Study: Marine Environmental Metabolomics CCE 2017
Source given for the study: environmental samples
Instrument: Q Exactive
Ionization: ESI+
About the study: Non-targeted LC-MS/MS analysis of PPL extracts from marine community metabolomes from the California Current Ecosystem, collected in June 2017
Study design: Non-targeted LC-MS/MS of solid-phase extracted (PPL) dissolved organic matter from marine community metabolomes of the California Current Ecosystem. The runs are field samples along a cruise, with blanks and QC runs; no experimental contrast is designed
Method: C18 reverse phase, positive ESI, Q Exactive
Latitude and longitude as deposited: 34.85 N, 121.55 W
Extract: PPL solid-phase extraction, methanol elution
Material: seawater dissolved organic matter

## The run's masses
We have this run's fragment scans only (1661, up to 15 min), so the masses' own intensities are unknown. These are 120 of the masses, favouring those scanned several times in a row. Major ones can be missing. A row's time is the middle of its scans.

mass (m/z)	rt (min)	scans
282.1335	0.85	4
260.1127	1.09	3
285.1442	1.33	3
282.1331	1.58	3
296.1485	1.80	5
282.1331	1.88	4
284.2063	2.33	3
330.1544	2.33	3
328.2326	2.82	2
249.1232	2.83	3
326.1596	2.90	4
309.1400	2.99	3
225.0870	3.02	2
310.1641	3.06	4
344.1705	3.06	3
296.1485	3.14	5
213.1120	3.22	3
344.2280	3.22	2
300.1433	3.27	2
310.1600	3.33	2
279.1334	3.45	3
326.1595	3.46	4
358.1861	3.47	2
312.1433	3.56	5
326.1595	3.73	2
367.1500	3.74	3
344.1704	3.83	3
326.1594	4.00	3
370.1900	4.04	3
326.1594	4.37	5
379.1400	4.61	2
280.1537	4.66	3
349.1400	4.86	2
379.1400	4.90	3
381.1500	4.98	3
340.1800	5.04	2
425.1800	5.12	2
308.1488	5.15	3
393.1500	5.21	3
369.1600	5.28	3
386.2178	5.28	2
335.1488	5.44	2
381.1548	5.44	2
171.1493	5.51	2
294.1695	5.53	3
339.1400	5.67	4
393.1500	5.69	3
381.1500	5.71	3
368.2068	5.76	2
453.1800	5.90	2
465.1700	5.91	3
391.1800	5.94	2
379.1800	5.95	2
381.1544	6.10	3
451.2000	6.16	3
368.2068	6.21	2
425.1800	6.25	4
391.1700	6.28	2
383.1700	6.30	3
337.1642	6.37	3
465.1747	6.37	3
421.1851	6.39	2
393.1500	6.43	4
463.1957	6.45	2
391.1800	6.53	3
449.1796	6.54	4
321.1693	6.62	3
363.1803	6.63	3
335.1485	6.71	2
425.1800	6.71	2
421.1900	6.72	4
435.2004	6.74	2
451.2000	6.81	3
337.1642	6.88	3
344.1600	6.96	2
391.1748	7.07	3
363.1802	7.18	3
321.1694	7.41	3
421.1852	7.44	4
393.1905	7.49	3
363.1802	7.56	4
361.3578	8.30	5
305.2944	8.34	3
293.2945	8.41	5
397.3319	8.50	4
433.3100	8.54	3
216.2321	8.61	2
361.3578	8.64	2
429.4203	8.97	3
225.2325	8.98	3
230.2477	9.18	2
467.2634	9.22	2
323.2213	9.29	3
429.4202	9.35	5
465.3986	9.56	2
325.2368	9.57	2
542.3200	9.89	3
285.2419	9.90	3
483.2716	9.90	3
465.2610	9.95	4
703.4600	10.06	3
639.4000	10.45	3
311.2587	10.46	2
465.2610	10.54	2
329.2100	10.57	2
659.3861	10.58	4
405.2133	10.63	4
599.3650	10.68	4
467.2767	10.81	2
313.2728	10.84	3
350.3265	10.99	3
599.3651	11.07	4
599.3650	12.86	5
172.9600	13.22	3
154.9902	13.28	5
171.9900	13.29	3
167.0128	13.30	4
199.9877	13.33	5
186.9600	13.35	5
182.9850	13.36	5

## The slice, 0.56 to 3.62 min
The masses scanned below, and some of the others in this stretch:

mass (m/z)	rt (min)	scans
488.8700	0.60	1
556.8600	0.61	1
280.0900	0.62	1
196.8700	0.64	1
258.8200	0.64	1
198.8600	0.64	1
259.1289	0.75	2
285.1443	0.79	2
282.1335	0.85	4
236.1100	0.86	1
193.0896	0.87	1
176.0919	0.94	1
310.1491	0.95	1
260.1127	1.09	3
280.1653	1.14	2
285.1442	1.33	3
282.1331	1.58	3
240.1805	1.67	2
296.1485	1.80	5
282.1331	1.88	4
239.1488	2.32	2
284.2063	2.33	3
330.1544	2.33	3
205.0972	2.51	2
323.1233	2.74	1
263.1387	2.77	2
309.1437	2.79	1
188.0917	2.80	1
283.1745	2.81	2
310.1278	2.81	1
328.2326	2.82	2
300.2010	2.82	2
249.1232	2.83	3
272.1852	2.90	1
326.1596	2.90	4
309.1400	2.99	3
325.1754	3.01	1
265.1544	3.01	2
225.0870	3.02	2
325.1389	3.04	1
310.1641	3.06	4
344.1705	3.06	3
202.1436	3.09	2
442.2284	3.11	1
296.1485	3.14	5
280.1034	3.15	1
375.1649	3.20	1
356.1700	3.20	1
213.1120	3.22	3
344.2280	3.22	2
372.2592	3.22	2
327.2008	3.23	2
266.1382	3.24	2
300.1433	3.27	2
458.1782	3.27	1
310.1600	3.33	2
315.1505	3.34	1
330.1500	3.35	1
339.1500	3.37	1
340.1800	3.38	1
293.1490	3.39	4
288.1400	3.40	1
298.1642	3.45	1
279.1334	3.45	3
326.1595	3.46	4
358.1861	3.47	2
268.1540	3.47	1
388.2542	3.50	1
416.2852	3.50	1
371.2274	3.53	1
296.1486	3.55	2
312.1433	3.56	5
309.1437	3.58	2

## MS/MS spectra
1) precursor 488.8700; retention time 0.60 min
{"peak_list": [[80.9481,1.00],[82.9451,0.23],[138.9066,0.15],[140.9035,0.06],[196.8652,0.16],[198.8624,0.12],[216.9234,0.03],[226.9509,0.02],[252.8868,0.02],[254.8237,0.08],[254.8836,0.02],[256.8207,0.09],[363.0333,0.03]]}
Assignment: Reads as inorganic or metal-containing ion. Estimated probability 0.80.

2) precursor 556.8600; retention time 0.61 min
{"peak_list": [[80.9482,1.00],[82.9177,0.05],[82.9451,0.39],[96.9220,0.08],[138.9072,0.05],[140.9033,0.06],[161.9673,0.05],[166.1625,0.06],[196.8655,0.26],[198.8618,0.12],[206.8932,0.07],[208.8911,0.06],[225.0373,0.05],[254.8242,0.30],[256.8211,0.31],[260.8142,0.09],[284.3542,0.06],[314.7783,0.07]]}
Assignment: Reads as inorganic or metal-containing ion. Estimated probability 0.80.

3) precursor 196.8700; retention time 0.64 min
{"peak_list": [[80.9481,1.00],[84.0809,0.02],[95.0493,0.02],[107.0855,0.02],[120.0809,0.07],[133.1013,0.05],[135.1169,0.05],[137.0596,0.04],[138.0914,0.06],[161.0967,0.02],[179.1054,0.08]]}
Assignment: Unknown.

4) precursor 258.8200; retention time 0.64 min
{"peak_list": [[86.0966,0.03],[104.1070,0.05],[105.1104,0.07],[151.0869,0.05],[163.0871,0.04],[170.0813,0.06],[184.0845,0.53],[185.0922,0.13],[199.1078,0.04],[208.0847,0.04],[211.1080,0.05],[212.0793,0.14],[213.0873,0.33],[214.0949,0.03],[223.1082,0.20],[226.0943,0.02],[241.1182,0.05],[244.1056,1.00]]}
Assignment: Best ion formula, uncertain: C4HCl6+. A better scan would help confirm this.

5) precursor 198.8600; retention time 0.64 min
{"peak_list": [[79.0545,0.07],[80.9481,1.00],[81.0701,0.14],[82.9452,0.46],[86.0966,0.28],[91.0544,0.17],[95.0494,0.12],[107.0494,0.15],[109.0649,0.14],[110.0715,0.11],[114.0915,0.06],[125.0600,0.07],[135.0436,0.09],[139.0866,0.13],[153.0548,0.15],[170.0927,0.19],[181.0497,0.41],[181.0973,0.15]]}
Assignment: Reads as inorganic or metal-containing ion. A better scan would help confirm this. Estimated probability 0.78.

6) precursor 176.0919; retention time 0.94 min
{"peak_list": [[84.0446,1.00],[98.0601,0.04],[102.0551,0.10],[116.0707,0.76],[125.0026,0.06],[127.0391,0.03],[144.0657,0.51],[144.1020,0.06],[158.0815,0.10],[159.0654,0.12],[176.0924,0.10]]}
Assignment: Tentatively dimethyl 2-aminopentanedioate, COC(=O)CCC(N)C(=O)OC (C7H13NO4, [M+H]+). Estimated probability 0.70.
Peak assignments:
- 84.0446 C4H6NO+ (C3H8O3 lost)
- 102.0551 C4H8NO2+ (C3H6O2 lost)
- 116.0707 C5H10NO2+ (C2H4O2 lost)
- 144.0657 C6H10NO3+ (CH4O lost)
- 158.0815 C7H12NO3+ (H2O lost)
- 159.0654 C7H11O4+ (NH3 lost)
- 176.0924 precursor
Candidates for C7H13NO4 [M+H]+, with the chance of each:
- dimethyl 2-aminopentanedioate, COC(=O)CCC(N)C(=O)OC, p=70%
- none of these, p=30%

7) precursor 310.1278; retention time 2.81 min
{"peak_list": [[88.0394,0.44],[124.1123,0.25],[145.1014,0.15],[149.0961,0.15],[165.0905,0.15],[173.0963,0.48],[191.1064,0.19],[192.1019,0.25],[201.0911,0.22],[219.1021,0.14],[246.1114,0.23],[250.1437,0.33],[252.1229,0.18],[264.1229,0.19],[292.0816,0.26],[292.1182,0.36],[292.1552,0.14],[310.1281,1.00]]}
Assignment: Reads as calcium adduct ion (CaC12H25NO4Na+). Estimated probability 0.54.

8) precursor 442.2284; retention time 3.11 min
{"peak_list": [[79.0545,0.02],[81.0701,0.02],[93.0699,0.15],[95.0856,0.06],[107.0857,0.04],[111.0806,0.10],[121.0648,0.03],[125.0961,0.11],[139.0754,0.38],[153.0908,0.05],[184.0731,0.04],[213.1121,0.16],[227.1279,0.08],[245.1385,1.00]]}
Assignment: C18H36NO11+; most likely C18H32O11 as [M+NH4]+. No structure assigned. Estimated probability 0.83.
Peak assignments:
- 93.0699 C7H9+
- 95.0856 C7H11+
- 111.0806 C7H11O+
- 125.0961 C8H13O+
- 139.0754 C8H11O2+
- 153.0908 C9H13O2+
- 213.1121 C11H17O4+
- 227.1279 C12H19O4+
- 245.1385 C12H21O5+

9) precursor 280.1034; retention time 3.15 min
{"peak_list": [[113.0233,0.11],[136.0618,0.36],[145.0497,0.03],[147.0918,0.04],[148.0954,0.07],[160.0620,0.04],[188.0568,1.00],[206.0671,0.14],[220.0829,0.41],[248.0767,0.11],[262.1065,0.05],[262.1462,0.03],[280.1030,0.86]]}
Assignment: C11H14N5O4+; most likely C11H13N5O4 as [M+H]+. No structure assigned. Estimated probability 0.97. Class: Carboxylic acids and derivatives.
Peak assignments:
- 113.0233 C5H5O3+
- 136.0618 C5H6N5+
- 147.0918 C9H11N2+
- 160.0620 C7H6N5+
- 188.0568 C8H6N5O+ (C3H8O3 lost)
- 206.0671 C8H8N5O2+ (C3H6O2 lost)
- 220.0829 C9H10N5O2+ (C2H4O2 lost)
- 280.1030 precursor
Candidates for C11H13N5O4 [M+H]+, with the chance of each:
- COC(=O)CC(Nc1ncnc2nc[nH]c12)C(=O)OC (in silico), p=17%
- none of these, p=83%

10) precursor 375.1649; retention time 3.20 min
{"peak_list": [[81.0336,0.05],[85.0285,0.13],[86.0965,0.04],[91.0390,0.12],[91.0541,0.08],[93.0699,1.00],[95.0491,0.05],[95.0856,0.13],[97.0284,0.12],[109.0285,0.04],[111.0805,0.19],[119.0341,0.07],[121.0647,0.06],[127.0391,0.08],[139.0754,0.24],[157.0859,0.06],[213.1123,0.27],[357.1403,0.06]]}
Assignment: Best ion formula, uncertain: C17H27O9+. Estimated probability 0.79.
Peak assignments:
- 81.0336 C5H5O+
- 85.0285 C4H5O2+
- 91.0390 C3H7O3+
- 91.0541 C7H7+
- 93.0699 C7H9+
- 95.0491 C6H7O+
- 95.0856 C7H11+
- 97.0284 C5H5O2+
- 109.0285 C6H5O2+
- 111.0805 C7H11O+
- 119.0341 C4H7O4+
- 121.0647 C8H9O+
- 127.0391 C6H7O3+
- 139.0754 C8H11O2+
- 213.1123 C11H17O4+

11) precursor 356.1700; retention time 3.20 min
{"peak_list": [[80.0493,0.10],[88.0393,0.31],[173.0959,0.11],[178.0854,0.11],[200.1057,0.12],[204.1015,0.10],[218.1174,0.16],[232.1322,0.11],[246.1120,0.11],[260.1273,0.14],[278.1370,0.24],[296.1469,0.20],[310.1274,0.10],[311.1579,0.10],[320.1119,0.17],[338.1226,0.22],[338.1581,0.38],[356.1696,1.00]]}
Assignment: C17H26NO7+; most likely C17H25NO7 as [M+H]+. No structure assigned. Estimated probability 0.85. Class: Carboxylic acids and derivatives.
Peak assignments:
- 80.0493 C5H6N+
- 88.0393 C3H6NO2+
- 173.0959 C12H13O+
- 178.0854 C10H12NO2+
- 204.1015 C12H14NO2+
- 218.1174 C13H16NO2+
- 246.1120 C14H16NO3+
- 260.1273 C15H18NO3+
- 356.1696 precursor

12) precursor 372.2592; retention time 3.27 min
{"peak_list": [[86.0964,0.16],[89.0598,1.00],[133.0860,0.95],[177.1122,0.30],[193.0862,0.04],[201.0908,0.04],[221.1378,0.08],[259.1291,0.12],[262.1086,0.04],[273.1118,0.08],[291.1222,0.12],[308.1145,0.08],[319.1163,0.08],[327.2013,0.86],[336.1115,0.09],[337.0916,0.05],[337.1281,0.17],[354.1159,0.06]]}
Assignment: C16H38NO8+; most likely C16H34O8 as [M+NH4]+. No structure assigned. Estimated probability 0.93. Class: Organooxygen compounds.
Peak assignments:
- 89.0598 C4H9O2+
- 133.0860 C6H13O3+
- 177.1122 C8H17O4+
- 327.2013 C14H31O8+ (C2H7N lost)
Candidates for C16H34O8 [M+NH4]+, with the chance of each:
- CCOCCOCCOCCOCCOCCOCCOCCO, p=20%
- none of these, p=80%

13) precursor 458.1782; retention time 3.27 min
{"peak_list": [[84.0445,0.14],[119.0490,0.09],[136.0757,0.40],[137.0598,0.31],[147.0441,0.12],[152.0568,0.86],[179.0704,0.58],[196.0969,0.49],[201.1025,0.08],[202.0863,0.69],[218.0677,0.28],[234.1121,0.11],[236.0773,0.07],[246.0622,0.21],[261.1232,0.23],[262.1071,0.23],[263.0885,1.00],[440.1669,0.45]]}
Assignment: C20H24N7O6+; most likely C20H23N7O6 as [M+H]+. No structure assigned. Estimated probability 0.90.
Peak assignments:
- 84.0445 C4H6NO+
- 119.0490 C8H7O+
- 136.0757 C8H10NO+
- 137.0598 C8H9O2+
- 147.0441 C9H7O2+
- 152.0568 C5H6N5O+
- 179.0704 C10H11O3+
- 196.0969 C10H14NO3+
- 201.1025 C12H13N2O+
- 202.0863 C12H12NO2+
- 218.0677 C9H8N5O2+
- 234.1121 C13H16NO3+
- 236.0773 C9H10N5O3+
- 246.0622 C10H8N5O3+
- 261.1232 C14H17N2O3+
- 262.1071 C14H16NO4+
- 263.0885 C10H11N6O3+
- 440.1669 C20H22N7O5+ (H2O lost)

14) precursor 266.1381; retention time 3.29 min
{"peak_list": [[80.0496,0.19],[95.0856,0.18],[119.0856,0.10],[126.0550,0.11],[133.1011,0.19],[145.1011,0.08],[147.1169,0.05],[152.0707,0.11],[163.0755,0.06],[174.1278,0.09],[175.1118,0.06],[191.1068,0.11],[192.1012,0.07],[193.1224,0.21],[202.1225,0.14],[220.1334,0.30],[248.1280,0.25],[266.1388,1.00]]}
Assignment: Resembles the [M+H]+ spectrum of 3-Pyrrolidineacetic acid, 2-carboxy-4-[(1Z,3E,5R)-5-carboxy-1-methyl-1,3-hexadien-1-yl]-, (2S,3S,4S)- (CC(=CC=CC(C)C(=O)O)C1CNC(C(=O)O)C1CC(=O)O, m/z 312.1442); the precursor differs by -CH2O2. So [M+H]+ of C14H19NO4. Treat the relationship as a lead only.
Peak assignments:
- 80.0496 C5H6N+
- 95.0856 C7H11+
- 119.0856 C9H11+
- 126.0550 C6H8NO2+
- 133.1011 C10H13+
- 147.1169 C11H15+
- 152.0707 C8H10NO2+
- 163.0755 C10H11O2+
- 174.1278 C12H16N+ (C2H4O4 lost)
- 175.1118 C12H15O+ (C2H5NO3 lost)
- 191.1068 C12H15O2+ (C2H5NO2 lost)
- 192.1012 C11H14NO2+ (C3H6O2 lost)
- 193.1224 C12H17O2+ (C2H3NO2 lost)
- 202.1225 C13H16NO+ (CH2O2 + H2O lost)
- 220.1334 C13H18NO2+ (CH2O2 lost)
- 248.1280 C14H18NO3+ (H2O lost)
- 266.1388 precursor

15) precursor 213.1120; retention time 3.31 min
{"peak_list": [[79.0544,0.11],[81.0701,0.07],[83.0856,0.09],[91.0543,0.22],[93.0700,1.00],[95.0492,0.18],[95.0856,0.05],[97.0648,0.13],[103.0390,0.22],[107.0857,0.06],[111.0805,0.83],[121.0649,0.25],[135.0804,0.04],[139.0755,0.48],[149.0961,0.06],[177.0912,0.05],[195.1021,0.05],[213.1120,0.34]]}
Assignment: Composition C11H17O4+; not identified further. Estimated probability 1.00.
Peak assignments:
- 79.0544 C6H7+
- 81.0701 C6H9+
- 83.0856 C6H11+
- 91.0543 C7H7+
- 93.0700 C7H9+
- 95.0492 C6H7O+
- 95.0856 C7H11+
- 97.0648 C6H9O+
- 103.0390 C4H7O3+
- 107.0857 C8H11+
- 111.0805 C7H11O+
- 121.0649 C8H9O+ (C3H8O3 lost)
- 135.0804 C9H11O+ (C2H6O3 lost)
- 139.0755 C8H11O2+ (C3H6O2 lost)
- 149.0961 C10H13O+ (CH2O2 + H2O lost)
- 177.0912 C11H13O2+ (2 H2O lost)
- 195.1021 C11H15O3+ (H2O lost)
- 213.1120 precursor

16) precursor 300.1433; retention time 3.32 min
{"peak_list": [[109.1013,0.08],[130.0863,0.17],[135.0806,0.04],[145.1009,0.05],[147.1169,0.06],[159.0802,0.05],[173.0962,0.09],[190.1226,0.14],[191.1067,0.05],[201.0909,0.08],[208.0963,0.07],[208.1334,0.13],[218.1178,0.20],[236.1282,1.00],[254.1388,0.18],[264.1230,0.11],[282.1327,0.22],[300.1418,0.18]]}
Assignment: C14H22NO6+; most likely C14H21NO6 as [M+H]+. No structure assigned. Estimated probability 0.80.
Peak assignments:
- 109.1013 C8H13+
- 130.0863 C6H12NO2+
- 135.0806 C9H11O+
- 147.1169 C11H15+
- 159.0802 C11H11O+
- 173.0962 C12H13O+
- 190.1226 C12H16NO+
- 191.1067 C12H15O2+
- 201.0909 C13H13O2+
- 208.0963 C11H14NO3+ (C3H8O3 lost)
- 208.1334 C12H18NO2+ (C2H4O4 lost)
- 218.1178 C13H16NO2+
- 236.1282 C13H18NO3+ (CH2O2 + H2O lost)
- 254.1388 C13H20NO4+ (CH2O2 lost)
- 264.1230 C14H18NO4+ (2 H2O lost)
- 282.1327 C14H20NO5+ (H2O lost)
- 300.1418 precursor

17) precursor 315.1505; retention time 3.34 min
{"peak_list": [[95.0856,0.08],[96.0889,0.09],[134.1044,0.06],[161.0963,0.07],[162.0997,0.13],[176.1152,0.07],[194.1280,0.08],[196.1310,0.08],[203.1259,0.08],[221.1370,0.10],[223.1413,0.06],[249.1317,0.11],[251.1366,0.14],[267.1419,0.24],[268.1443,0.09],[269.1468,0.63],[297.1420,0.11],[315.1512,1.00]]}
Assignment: By mass alone: 95.0856 C7H11+.

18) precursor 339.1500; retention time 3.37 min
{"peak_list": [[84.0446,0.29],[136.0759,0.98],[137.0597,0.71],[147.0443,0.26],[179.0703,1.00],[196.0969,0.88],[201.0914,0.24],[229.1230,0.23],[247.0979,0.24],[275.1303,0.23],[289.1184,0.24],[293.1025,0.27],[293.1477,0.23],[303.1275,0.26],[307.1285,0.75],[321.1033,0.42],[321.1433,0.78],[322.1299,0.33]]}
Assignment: By mass alone: 136.0759 C8H10NO+, 84.0446 C4H6NO+. Possible markers: 136.0759 (tyrosine immonium), 84.0446 (glutamate or glutamine fragment).

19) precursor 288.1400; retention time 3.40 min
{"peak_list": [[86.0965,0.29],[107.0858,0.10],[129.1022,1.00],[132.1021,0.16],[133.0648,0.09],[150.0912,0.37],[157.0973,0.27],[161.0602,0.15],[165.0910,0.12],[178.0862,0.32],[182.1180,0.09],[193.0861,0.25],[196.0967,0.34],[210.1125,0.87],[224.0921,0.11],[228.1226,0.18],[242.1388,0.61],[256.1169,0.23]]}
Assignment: By mass alone: 150.0912 C9H12NO+, 132.1021 C6H14NO2+, 107.0858 C8H11+, 86.0965 C5H12N+. Possible markers: 86.0965 (leucine or isoleucine immonium).

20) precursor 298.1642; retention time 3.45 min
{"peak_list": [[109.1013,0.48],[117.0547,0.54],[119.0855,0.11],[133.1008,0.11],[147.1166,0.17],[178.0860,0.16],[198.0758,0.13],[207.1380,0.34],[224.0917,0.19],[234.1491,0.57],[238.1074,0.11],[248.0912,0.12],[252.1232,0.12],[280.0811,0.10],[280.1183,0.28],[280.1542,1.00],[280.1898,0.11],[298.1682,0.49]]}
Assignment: C15H24NO5+; most likely C15H23NO5 as [M+H]+. No structure assigned. Estimated probability 0.94.
Peak assignments:
- 109.1013 C8H13+
- 117.0547 C5H9O3+
- 119.0855 C9H11+
- 133.1008 C10H13+
- 147.1166 C11H15+
- 178.0860 C10H12NO2+
- 198.0758 C9H12NO4+
- 207.1380 C13H19O2+ (C2H5NO3 lost)
- 224.0917 C11H14NO4+ (C4H10O lost)
- 234.1491 C14H20NO2+ (CH2O2 + H2O lost)
- 238.1074 C12H16NO4+ (C3H8O lost)
- 252.1232 C13H18NO4+ (C2H6O lost)
- 280.1542 C15H22NO4+ (H2O lost)
- 298.1682 precursor

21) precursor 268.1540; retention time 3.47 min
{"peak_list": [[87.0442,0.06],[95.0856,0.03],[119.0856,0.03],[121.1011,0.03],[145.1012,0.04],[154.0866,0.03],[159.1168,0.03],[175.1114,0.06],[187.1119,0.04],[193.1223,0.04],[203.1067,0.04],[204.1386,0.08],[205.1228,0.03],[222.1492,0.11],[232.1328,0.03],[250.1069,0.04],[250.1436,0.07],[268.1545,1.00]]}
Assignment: Composition C14H22NO4+; not identified further. Estimated probability 0.99.
Peak assignments:
- 87.0442 C4H7O2+
- 95.0856 C7H11+
- 119.0856 C9H11+
- 121.1011 C9H13+
- 154.0866 C8H12NO2+
- 159.1168 C12H15+
- 175.1114 C12H15O+ (C2H7NO3 lost)
- 187.1119 C13H15O+
- 193.1223 C12H17O2+ (C2H5NO2 lost)
- 203.1067 C13H15O2+
- 204.1386 C13H18NO+ (CH2O2 + H2O lost)
- 205.1228 C13H17O2+ (CH5NO2 lost)
- 222.1492 C13H20NO2+ (CH2O2 lost)
- 232.1328 C14H18NO2+ (2 H2O lost)
- 250.1436 C14H20NO3+ (H2O lost)
- 268.1545 precursor

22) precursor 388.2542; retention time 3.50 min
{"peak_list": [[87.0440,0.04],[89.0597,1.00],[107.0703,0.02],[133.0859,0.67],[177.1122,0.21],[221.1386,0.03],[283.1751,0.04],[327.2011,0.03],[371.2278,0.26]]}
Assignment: Best structure, with high confidence: Octaethylene glycol, OCCOCCOCCOCCOCCOCCOCCOCCO (C16H34O9, [M+NH4]+). Estimated probability 0.91.
Peak assignments:
- 89.0597 C4H9O2+ (piece *CCOCCO)
- 133.0859 C6H13O3+ (piece *CCOCCOCCO)
- 177.1122 C8H17O4+ (piece *CCOCCOCCOCCO)
- 371.2278 C16H35O9+ (NH3 lost)
Candidates for C16H34O9 [M+NH4]+, with the chance of each:
- Octaethylene glycol, OCCOCCOCCOCCOCCOCCOCCOCCO, p=91%
- none of these, p=9%

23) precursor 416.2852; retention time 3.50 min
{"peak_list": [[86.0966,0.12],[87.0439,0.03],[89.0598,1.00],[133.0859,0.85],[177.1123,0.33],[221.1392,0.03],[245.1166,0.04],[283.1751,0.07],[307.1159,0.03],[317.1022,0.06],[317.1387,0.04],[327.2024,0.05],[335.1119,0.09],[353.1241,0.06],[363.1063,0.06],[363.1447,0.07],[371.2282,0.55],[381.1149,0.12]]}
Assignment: C18H42NO9+; most likely C18H38O9 as [M+NH4]+. No structure assigned. Estimated probability 0.95.
Peak assignments:
- 89.0598 C4H9O2+
- 133.0859 C6H13O3+
- 177.1123 C8H17O4+
- 283.1751 C12H27O7+
- 327.2024 C14H31O8+ (C4H11NO lost)
- 371.2282 C16H35O9+ (C2H7N lost)

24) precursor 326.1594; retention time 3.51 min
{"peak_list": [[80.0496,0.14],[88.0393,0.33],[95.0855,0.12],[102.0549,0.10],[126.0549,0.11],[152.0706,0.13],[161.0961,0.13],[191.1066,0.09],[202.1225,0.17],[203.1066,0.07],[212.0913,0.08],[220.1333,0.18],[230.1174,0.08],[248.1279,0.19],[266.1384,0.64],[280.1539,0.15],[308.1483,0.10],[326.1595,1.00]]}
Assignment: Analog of 3-Pyrrolidineacetic acid, 2-carboxy-4-[(1Z,3E,5R)-5-carboxy-1-methyl-1,3-hexadien-1-yl]-, (2S,3S,4S)- (CC(=CC=CC(C)C(=O)O)C1CNC(C(=O)O)C1CC(=O)O); mass difference +14.0157, +CH2. Likely C16H23NO6, observed as [M+H]+. Likely change: one more CH2 (methylated form or homolog). The scaffold is a hypothesis.
Peak assignments:
- 80.0496 C5H6N+
- 88.0393 C3H6NO2+
- 95.0855 C7H11+
- 102.0549 C4H8NO2+
- 126.0549 C6H8NO2+
- 152.0706 C8H10NO2+
- 161.0961 C11H13O+
- 191.1066 C12H15O2+
- 202.1225 C13H16NO+
- 203.1066 C13H15O2+
- 212.0913 C10H14NO4+
- 220.1333 C13H18NO2+
- 230.1174 C14H16NO2+
- 248.1279 C14H18NO3+ (C2H6O3 lost)
- 266.1384 C14H20NO4+ (C2H4O2 lost)
- 280.1539 C15H22NO4+ (CH2O2 lost)
- 308.1483 C16H22NO5+ (H2O lost)
- 326.1595 precursor

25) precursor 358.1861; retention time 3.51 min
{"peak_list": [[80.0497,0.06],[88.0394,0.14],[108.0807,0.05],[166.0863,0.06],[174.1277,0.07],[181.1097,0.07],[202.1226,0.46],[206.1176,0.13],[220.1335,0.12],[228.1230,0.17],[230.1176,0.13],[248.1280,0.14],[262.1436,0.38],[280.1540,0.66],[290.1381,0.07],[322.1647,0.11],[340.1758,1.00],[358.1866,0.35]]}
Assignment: Best ion formula, uncertain: C17H28NO7+. Estimated probability 0.82.
Peak assignments:
- 80.0497 C5H6N+
- 88.0394 C3H6NO2+
- 108.0807 C7H10N+
- 166.0863 C9H12NO2+
- 174.1277 C12H16N+
- 206.1176 C12H16NO2+
- 220.1335 C13H18NO2+
- 228.1230 C11H18NO4+
- 230.1176 C14H16NO2+
- 248.1280 C14H18NO3+
- 262.1436 C15H20NO3+
- 280.1540 C15H22NO4+ (C2H6O3 lost)
- 290.1381 C16H20NO4+
- 322.1647 C17H24NO5+ (2 H2O lost)
- 340.1758 C17H26NO6+ (H2O lost)
- 358.1866 precursor

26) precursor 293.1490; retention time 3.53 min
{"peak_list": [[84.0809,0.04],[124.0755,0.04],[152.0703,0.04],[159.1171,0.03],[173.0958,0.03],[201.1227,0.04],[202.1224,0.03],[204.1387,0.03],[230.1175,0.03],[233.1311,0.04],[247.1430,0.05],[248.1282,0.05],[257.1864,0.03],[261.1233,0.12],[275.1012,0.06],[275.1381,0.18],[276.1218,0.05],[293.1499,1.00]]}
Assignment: Composition C15H21N2O4+; not identified further. Estimated probability 0.99.
Peak assignments:
- 84.0809 C5H10N+
- 124.0755 C7H10NO+
- 152.0703 C8H10NO2+
- 159.1171 C12H15+
- 173.0958 C12H13O+
- 201.1227 C9H17N2O3+ (C6H4O lost)
- 202.1224 C13H16NO+ (C2H5NO3 lost)
- 204.1387 C13H18NO+ (C2H3NO3 lost)
- 230.1175 C14H16NO2+ (CH5NO2 lost)
- 248.1282 C14H18NO3+ (CH3NO lost)
- 261.1233 C14H17N2O3+ (CH4O lost)
- 275.1381 C15H19N2O3+ (H2O lost)
- 293.1499 precursor

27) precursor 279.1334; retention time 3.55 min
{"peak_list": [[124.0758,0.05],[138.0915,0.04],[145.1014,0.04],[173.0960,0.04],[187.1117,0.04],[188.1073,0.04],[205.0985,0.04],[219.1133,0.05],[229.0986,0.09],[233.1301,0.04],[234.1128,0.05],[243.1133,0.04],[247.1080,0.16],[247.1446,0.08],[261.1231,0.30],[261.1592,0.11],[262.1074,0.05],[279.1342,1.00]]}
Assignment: Composition C14H19N2O4+; not identified further. Estimated probability 0.95.
Peak assignments:
- 124.0758 C7H10NO+
- 138.0915 C8H12NO+
- 173.0960 C12H13O+
- 187.1117 C13H15O+ (CH4N2O3 lost)
- 188.1073 C12H14NO+ (C2H5NO3 lost)
- 219.1133 C12H15N2O2+ (C2H4O2 lost)
- 234.1128 C13H16NO3+ (CH3NO lost)
- 243.1133 C14H15N2O2+ (2 H2O lost)
- 247.1080 C13H15N2O3+ (CH4O lost)
- 261.1231 C14H17N2O3+ (H2O lost)
- 262.1074 C14H16NO4+ (NH3 lost)
- 279.1342 precursor

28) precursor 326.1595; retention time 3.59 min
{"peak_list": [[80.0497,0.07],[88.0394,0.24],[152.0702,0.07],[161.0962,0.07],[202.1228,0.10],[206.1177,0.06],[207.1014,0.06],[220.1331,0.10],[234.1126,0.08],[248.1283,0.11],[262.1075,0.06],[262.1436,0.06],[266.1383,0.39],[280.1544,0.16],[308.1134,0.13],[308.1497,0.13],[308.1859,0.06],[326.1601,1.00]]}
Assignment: C16H24NO6+; most likely C16H23NO6 as [M+H]+. No structure assigned. Estimated probability 0.83.
Peak assignments:
- 80.0497 C5H6N+
- 88.0394 C3H6NO2+
- 152.0702 C8H10NO2+
- 161.0962 C11H13O+
- 202.1228 C13H16NO+
- 206.1177 C12H16NO2+
- 207.1014 C12H15O3+
- 220.1331 C13H18NO2+
- 234.1126 C13H16NO3+ (C3H8O3 lost)
- 248.1283 C14H18NO3+ (C2H6O3 lost)
- 262.1075 C14H16NO4+
- 262.1436 C15H20NO3+ (CH2O2 + H2O lost)
- 266.1383 C14H20NO4+ (C2H4O2 lost)
- 280.1544 C15H22NO4+ (CH2O2 lost)
- 308.1497 C16H22NO5+ (H2O lost)
- 326.1601 precursor

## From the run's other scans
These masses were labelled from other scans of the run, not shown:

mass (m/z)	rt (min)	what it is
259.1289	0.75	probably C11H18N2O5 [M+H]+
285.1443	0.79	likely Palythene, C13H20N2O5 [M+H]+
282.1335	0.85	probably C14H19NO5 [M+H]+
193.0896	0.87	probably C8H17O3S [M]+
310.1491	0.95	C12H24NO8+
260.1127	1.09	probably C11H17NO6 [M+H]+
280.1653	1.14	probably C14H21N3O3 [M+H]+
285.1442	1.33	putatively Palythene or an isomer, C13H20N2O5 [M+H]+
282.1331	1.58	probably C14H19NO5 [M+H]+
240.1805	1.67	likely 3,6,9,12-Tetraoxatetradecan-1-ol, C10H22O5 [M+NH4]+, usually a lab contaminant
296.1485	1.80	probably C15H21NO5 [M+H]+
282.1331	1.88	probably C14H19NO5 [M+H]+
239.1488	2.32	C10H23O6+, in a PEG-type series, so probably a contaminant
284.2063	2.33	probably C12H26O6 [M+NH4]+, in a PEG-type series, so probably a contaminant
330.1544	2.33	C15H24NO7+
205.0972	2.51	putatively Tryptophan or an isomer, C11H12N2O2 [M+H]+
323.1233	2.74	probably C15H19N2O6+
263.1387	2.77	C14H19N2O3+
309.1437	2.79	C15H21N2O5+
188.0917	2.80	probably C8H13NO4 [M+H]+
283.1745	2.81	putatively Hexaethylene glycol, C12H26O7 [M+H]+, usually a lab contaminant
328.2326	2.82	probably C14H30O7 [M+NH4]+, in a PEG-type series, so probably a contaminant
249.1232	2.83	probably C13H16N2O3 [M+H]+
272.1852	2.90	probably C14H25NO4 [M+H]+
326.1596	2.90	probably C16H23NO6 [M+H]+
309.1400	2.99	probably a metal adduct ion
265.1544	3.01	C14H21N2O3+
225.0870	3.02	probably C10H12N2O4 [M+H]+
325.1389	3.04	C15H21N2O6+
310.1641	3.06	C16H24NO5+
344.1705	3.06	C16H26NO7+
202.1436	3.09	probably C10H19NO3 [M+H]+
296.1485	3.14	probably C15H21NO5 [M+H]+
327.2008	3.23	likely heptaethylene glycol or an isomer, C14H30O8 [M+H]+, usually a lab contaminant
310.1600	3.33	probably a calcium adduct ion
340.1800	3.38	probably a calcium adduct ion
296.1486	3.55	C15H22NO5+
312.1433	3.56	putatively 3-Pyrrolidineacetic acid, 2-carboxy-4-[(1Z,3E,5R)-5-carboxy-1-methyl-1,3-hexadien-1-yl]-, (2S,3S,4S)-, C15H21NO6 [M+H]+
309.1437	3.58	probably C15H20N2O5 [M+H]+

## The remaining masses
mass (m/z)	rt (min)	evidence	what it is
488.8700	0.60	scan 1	probably an inorganic or metal-containing ion
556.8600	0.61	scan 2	probably an inorganic or metal-containing ion
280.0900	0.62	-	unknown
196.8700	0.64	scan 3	unknown
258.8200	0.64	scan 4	tentatively C4HCl6+
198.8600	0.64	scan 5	probably an inorganic or metal-containing ion
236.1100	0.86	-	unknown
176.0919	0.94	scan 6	tentatively dimethyl 2-aminopentanedioate, C7H13NO4 [M+H]+
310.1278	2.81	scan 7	probably a calcium adduct ion
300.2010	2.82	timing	probably [M+NH4]+ of the molecule that gives 283.1745 (putatively Hexaethylene glycol), usually a lab contaminant
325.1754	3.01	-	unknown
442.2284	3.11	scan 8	probably C18H32O11 [M+NH4]+
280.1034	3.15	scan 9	probably C11H13N5O4 [M+H]+
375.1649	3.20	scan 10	tentatively C17H27O9+
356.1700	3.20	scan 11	probably C17H25NO7 [M+H]+
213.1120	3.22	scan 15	C11H17O4+
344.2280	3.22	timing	probably [M+NH4]+ of the molecule that gives 327.2008 (likely heptaethylene glycol or an isomer), usually a lab contaminant
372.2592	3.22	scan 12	probably C16H34O8 [M+NH4]+, in a PEG-type series, so probably a contaminant
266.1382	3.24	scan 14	probably C14H19NO4 [M+H]+
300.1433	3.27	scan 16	probably C14H21NO6 [M+H]+
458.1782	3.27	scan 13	probably C20H23N7O6 [M+H]+
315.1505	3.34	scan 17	unknown
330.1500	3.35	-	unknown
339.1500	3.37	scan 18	unknown
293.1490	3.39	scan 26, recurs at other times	C15H21N2O4+ (perhaps background, or a peak's tail)
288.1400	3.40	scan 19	unknown
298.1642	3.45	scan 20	probably C15H23NO5 [M+H]+
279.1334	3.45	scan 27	C14H19N2O4+
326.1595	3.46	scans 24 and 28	probably C16H23NO6 [M+H]+
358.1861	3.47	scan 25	tentatively C17H28NO7+
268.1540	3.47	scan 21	C14H22NO4+
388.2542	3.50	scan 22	Octaethylene glycol, C16H34O9 [M+NH4]+, usually a lab contaminant
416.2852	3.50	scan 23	probably C18H38O9 [M+NH4]+, in a PEG-type series, so probably a contaminant
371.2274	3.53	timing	probably [M+H]+ of the molecule that gives 388.2542 (Octaethylene glycol), usually a lab contaminant

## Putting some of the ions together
- At 2.81 min, 2 masses probably come from one molecule, putatively Hexaethylene glycol (C12H26O7), usually a lab contaminant: 283.1745 [M+H]+ and 300.2010 [M+NH4]+.
- At 3.23 min, 2 masses probably come from one molecule, likely heptaethylene glycol or an isomer (C14H30O8), usually a lab contaminant: 327.2008 [M+H]+ and 344.2280 [M+NH4]+.
- At 3.50 min, 2 masses probably come from one molecule, Octaethylene glycol (C16H34O9), usually a lab contaminant: 388.2542 [M+NH4]+ and 371.2274 [M+H]+.